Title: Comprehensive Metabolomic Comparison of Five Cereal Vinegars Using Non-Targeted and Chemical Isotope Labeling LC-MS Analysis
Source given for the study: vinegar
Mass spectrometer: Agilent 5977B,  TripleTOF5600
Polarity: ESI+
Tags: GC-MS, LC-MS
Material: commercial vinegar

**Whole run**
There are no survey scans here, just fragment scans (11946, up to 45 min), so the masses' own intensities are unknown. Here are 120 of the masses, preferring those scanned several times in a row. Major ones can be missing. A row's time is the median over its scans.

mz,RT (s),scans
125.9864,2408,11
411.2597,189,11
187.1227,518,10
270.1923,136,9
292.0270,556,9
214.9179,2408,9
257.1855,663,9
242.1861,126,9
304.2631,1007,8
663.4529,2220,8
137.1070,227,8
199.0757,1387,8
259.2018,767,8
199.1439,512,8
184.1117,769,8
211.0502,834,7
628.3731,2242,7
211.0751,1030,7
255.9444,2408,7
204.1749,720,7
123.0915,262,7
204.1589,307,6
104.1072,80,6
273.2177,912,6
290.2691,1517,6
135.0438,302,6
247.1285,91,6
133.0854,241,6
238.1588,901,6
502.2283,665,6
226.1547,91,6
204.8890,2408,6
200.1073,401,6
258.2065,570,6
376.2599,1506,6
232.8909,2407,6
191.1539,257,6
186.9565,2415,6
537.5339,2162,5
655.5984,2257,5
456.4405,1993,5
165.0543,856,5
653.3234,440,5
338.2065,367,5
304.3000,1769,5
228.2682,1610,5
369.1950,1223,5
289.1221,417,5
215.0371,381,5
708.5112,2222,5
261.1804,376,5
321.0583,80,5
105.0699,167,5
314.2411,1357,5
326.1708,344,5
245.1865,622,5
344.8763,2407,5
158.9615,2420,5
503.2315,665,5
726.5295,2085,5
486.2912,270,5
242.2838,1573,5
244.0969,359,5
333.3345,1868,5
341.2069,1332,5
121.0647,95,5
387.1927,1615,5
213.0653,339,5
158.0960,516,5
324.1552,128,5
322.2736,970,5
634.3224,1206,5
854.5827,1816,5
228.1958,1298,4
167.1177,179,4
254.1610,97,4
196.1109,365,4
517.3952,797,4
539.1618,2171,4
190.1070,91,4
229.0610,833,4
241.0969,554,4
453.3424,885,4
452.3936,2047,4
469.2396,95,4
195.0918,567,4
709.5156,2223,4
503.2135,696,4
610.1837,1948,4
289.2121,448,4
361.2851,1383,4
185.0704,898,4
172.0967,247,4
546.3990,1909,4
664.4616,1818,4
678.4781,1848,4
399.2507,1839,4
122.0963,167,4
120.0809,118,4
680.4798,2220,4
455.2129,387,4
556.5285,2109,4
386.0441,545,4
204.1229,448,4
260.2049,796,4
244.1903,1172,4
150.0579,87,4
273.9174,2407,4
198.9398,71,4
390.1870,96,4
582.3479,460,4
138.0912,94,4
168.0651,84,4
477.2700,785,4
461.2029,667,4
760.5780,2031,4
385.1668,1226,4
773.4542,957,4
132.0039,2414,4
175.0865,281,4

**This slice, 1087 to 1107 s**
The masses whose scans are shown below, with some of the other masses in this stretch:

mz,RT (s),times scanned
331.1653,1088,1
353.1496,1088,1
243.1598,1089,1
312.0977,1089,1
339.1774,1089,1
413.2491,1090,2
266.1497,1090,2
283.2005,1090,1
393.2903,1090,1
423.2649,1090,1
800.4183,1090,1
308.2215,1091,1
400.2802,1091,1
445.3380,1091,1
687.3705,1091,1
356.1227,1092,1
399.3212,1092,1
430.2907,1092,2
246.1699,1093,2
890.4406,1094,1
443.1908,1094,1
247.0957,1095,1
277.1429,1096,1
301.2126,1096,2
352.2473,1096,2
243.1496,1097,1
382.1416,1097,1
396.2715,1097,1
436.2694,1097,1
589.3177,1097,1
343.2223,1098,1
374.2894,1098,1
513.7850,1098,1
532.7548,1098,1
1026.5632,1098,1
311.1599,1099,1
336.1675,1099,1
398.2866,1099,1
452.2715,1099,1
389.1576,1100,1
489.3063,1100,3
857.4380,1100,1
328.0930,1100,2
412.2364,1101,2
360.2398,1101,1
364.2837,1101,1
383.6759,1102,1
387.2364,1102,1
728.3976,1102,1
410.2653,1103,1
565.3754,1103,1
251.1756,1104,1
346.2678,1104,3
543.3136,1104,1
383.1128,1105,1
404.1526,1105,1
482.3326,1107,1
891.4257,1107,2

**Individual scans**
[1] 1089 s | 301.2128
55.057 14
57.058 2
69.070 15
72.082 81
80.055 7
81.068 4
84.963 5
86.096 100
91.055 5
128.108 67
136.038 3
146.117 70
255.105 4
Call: Assigned product ions: 86.096 C5H12N+, 72.082 C4H10N+. Ion C15H29N2O4+, likely [M+H]+ of C15H28N2O4; structure open. Likely class: Carboxylic acids and derivatives.

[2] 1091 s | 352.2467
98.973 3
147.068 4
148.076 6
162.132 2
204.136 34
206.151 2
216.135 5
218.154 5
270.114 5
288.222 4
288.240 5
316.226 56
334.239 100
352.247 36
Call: Ion C20H34NO4+, likely [M+H]+ of C20H33NO4; structure open.
Chance of each structure for C20H33NO4 [M+H]+: 7-[2-oxo-6-(3-oxooctylidene)piperidin-1-yl]heptanoic acid, CCCCCC(=O)CC=C1CCCC(=O)N1CCCCCCC(=O)O: 0.10; CCCCCC(O)C=CC1C=CC(=NO)C1CCCCCCC(=O)O (in silico): 0.08; none of these: 0.82

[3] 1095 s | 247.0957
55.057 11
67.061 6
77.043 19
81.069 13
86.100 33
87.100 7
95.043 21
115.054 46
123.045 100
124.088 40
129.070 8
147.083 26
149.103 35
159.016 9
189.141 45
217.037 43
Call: Ion formula probably C14H15O4+.

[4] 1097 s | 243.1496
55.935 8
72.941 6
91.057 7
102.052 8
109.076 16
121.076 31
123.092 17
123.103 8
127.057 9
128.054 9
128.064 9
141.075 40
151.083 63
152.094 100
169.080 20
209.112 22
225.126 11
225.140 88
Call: Fragments: 225.140 C15H17N2+, 121.076 C7H9N2+. Ion formula probably C15H19N2O+.
Chance of each structure for C15H18N2O [M+H]+: 1-(3-ethyl-6-methylpyridazin-4-yl)-2-phenylethanol, CCc1nnc(C)cc1C(O)Cc1ccccc1: 0.14; CCc1nc(C)cc(N)c1OCc1ccccc1: 0.07; none of these: 0.79

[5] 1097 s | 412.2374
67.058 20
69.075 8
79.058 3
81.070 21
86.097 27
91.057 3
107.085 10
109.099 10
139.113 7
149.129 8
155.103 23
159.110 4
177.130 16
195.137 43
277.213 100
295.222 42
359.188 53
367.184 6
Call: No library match. No confident formula. Low-mass fragments fit 139.113 C9H15O+, 107.085 C8H11+, 86.097 C5H12N+, 81.070 C6H9+.

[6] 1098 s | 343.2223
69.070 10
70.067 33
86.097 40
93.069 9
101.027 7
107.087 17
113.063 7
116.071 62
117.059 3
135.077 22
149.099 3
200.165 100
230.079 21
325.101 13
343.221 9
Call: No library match. Candidate ion formulas, none certain: C17H31N2O5+, score 0.24. Low-mass fragments fit 116.071 C5H10NO2+, 86.097 C5H12N+, 69.070 C5H9+.

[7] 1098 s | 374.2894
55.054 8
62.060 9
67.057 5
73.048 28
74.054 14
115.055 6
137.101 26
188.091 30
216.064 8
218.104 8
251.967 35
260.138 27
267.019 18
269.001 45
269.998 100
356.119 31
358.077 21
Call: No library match. No confident formula. Low-mass fragments fit 115.055 C9H7+, 62.060 C2H8NO+, 55.054 C4H7+.

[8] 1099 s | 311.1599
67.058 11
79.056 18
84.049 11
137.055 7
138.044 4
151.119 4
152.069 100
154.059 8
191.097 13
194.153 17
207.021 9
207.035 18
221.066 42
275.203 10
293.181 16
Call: Ion formula probably C15H23N2O5+. This ion alone may not settle the call.

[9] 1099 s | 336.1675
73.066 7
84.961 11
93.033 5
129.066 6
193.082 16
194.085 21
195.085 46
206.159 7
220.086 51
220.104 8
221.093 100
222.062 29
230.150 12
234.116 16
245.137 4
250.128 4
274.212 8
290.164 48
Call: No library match. No confident formula. Mass differences fit CH2O2 to 290.164. Low-mass fragments fit 129.066 C5H9N2O2+.

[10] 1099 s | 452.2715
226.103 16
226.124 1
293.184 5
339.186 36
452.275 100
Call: Composition C21H39N3NaO6+; not identified further. This ion alone may not settle the call.

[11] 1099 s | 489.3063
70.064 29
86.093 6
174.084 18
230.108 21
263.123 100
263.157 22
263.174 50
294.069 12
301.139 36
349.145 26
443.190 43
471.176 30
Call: Composition C26H41N4O5+; not identified further. This scan alone may not settle the call.

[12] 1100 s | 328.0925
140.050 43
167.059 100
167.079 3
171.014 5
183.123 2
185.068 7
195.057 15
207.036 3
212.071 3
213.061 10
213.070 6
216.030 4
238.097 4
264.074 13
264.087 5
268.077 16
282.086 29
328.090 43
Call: Assigned product ions: 282.086 C15H12N3O3+, 238.097 C14H12N3O+, 140.050 C10H6N+. Ion C16H14N3O5+, likely [M+H]+ of C16H13N3O5; structure open.
Chance of each structure for C16H13N3O5 [M+H]+: O=C(O)CC(NC(=O)c1nccc2c1[nH]c1ccccc12)C(=O)O (in silico): 0.11; O=C(O)CC(NC(=O)c1cc2c(cn1)[nH]c1ccccc12)C(=O)O (in silico): 0.04; none of these: 0.85

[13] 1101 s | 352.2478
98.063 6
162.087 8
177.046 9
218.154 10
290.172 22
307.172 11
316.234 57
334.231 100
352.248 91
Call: Ion formula probably C20H34NO4+.

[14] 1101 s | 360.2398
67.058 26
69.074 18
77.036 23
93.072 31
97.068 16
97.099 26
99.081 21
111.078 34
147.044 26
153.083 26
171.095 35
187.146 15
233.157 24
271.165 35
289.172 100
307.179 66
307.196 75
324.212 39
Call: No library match. No confident formula. Low-mass fragments fit 99.081 C6H11O+.

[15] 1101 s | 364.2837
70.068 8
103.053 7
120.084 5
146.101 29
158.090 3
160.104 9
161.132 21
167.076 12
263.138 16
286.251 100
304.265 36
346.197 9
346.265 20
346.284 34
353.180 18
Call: Assigned product ions: 304.265 C20H34NO+, 161.132 C12H17+. Ion formula probably C22H38NO3+.
Chance of each structure: CNC1C(O)CC2C3CCC4CC(OC(C)=O)CCC4(C)C3CCC21C as [M+H]+: 0.30; 11beta-acetoxykaur-16-en-18-ol, C=C1CC23CCC4C(C)(CO)CCCC4(C)C2C(OC(C)=O)CC1C3 as [M+NH4]+: 0.04; CNC1CCC2C3CCC4CC(O)CCC4(C)C3CC(OC(C)=O)C12C as [M+H]+: 0.03; none of these: 0.63

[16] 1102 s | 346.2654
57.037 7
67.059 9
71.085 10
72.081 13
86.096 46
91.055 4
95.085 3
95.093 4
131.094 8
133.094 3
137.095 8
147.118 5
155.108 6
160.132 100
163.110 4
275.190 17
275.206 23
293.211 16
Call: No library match. No confident formula. Low-mass fragments fit 86.096 C5H12N+, 72.081 C4H10N+, 71.085 C5H11+.

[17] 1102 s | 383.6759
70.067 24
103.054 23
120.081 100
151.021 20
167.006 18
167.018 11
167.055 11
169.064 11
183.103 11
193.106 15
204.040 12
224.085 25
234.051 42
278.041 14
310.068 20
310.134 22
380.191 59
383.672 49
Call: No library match. No confident formula. Low-mass fragments fit 120.081 C8H10N+, 103.054 C8H7+.

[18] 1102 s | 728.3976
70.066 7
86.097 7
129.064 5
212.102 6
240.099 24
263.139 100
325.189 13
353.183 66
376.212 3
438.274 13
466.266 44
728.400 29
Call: Ion C36H54N7O9+, likely [M+H]+ of C36H53N7O9; structure open. Likely class: Polypeptides.
Chance of each structure for C36H53N7O9 [M+H]+: CCC(C)C(NC(=O)C(CCC(N)=O)NC(=O)C1CCC(=O)N1)C(=O)NC(C(=O)N1CCCC1C(=O)NC(Cc1ccccc1)C(=O)O)C(C)CC (in silico): 0.10; none of these: 0.90

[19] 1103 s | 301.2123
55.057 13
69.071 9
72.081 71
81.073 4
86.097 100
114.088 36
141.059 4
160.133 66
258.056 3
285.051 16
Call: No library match. Candidate ion formulas, none certain: C15H29N2O4+, score 0.63. The first would be C15H28N2O4 as [M+H]+. Under C15H29N2O4+: fragment formulas: 160.133 C8H18NO2+, 86.097 C5H12N+, 72.081 C4H10N+, 69.071 C5H9+.

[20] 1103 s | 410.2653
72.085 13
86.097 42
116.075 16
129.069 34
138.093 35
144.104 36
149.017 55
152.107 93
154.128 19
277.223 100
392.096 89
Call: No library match. No confident formula. Low-mass fragments fit 138.093 C8H12NO+, 86.097 C5H12N+.

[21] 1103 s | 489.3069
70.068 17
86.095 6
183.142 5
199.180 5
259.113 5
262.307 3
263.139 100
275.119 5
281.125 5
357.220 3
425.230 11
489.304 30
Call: Ion C26H41N4O5+, likely [M+H]+ of C26H40N4O5; structure open.
Chance of each structure for C26H40N4O5 [M+H]+: CCC(C)C(NC(=O)C(N)CC(C)C)C(=O)N1CCCC1C(=O)NC(Cc1ccccc1)C(=O)O (in silico): 0.07; CC(C)CC(N)C(=O)NC(CC(C)C)C(=O)N1CCCC1C(=O)NC(Cc1ccccc1)C(=O)O (in silico): 0.05; CCC(C)C(N)C(=O)NC(C(=O)N1CCCC1C(=O)NC(Cc1ccccc1)C(=O)O)C(C)CC (in silico): 0.04; CCC(C)C(N)C(=O)NC(CC(C)C)C(=O)N1CCCC1C(=O)NC(Cc1ccccc1)C(=O)O (in silico): 0.03; none of these: 0.81

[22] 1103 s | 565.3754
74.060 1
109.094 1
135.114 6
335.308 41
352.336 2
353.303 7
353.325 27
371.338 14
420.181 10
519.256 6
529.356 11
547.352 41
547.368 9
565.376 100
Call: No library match. No confident formula. Mass differences fit H2O to 547.368, 2 H2O to 529.356.

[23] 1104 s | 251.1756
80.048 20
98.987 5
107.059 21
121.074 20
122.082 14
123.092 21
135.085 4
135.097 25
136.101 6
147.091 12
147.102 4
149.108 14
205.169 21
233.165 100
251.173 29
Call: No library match. Candidate ion formulas, none certain: C14H23N2O2+, score 0.78. The first would be C14H22N2O2 as [M+H]+. Under C14H23N2O2+: fragments: 233.165 C14H21N2O+, 149.108 C9H13N2+, 147.091 C9H11N2+, 123.092 C7H11N2+. Mass differences fit H2O to 233.165.

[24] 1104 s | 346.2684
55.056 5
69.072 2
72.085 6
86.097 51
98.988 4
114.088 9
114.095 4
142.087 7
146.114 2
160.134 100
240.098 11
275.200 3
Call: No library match. Candidate ion formulas, none certain: C17H36N3O4+, score 0.29. Low-mass fragments fit 142.087 C7H12NO2+, 86.097 C5H12N+.

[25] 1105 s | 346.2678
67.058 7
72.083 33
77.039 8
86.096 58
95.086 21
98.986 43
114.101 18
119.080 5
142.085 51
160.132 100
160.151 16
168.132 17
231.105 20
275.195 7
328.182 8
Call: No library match. No confident formula. Low-mass fragments fit 95.086 C7H11+, 86.096 C5H12N+, 77.039 C6H5+.

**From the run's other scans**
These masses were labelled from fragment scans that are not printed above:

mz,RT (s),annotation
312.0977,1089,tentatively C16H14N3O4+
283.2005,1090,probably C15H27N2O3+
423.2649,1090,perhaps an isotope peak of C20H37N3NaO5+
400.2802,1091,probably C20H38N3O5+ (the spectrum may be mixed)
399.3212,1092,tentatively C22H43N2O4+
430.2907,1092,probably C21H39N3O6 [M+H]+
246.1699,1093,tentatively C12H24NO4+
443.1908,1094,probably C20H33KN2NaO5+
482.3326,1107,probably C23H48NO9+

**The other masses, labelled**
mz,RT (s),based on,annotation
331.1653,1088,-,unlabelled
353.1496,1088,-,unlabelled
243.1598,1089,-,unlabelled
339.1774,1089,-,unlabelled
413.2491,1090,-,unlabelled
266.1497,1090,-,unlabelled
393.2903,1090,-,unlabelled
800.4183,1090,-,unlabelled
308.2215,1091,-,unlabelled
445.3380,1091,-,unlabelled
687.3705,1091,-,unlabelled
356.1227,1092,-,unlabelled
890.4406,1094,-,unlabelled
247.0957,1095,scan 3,tentatively C14H15O4+
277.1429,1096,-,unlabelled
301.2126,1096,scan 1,probably C15H28N2O4 [M+H]+
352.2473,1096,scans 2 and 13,probably C20H33NO4 [M+H]+
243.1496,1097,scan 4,tentatively C15H19N2O+
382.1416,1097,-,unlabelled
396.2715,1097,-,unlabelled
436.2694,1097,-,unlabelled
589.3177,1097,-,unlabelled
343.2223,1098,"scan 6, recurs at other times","unlabelled (perhaps background, or a peak's tail)"
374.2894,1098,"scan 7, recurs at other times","unlabelled (perhaps background, or a peak's tail)"
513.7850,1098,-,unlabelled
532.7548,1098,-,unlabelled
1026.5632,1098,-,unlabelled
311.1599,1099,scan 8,tentatively C15H23N2O5+
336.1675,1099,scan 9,unlabelled
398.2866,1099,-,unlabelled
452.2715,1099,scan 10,probably C21H39N3NaO6+
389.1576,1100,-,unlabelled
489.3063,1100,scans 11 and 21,probably C26H40N4O5 [M+H]+
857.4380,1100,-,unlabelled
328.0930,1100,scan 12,probably C16H13N3O5 [M+H]+
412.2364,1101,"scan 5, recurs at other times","unlabelled (perhaps background, or a peak's tail)"
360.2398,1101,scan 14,unlabelled
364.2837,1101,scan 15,tentatively C22H38NO3+
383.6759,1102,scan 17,unlabelled
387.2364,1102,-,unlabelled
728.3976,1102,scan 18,probably C36H53N7O9 [M+H]+
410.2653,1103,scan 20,unlabelled
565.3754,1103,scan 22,unlabelled
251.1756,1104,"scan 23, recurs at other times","unlabelled (perhaps background, or a peak's tail)"
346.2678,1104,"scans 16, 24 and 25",unlabelled
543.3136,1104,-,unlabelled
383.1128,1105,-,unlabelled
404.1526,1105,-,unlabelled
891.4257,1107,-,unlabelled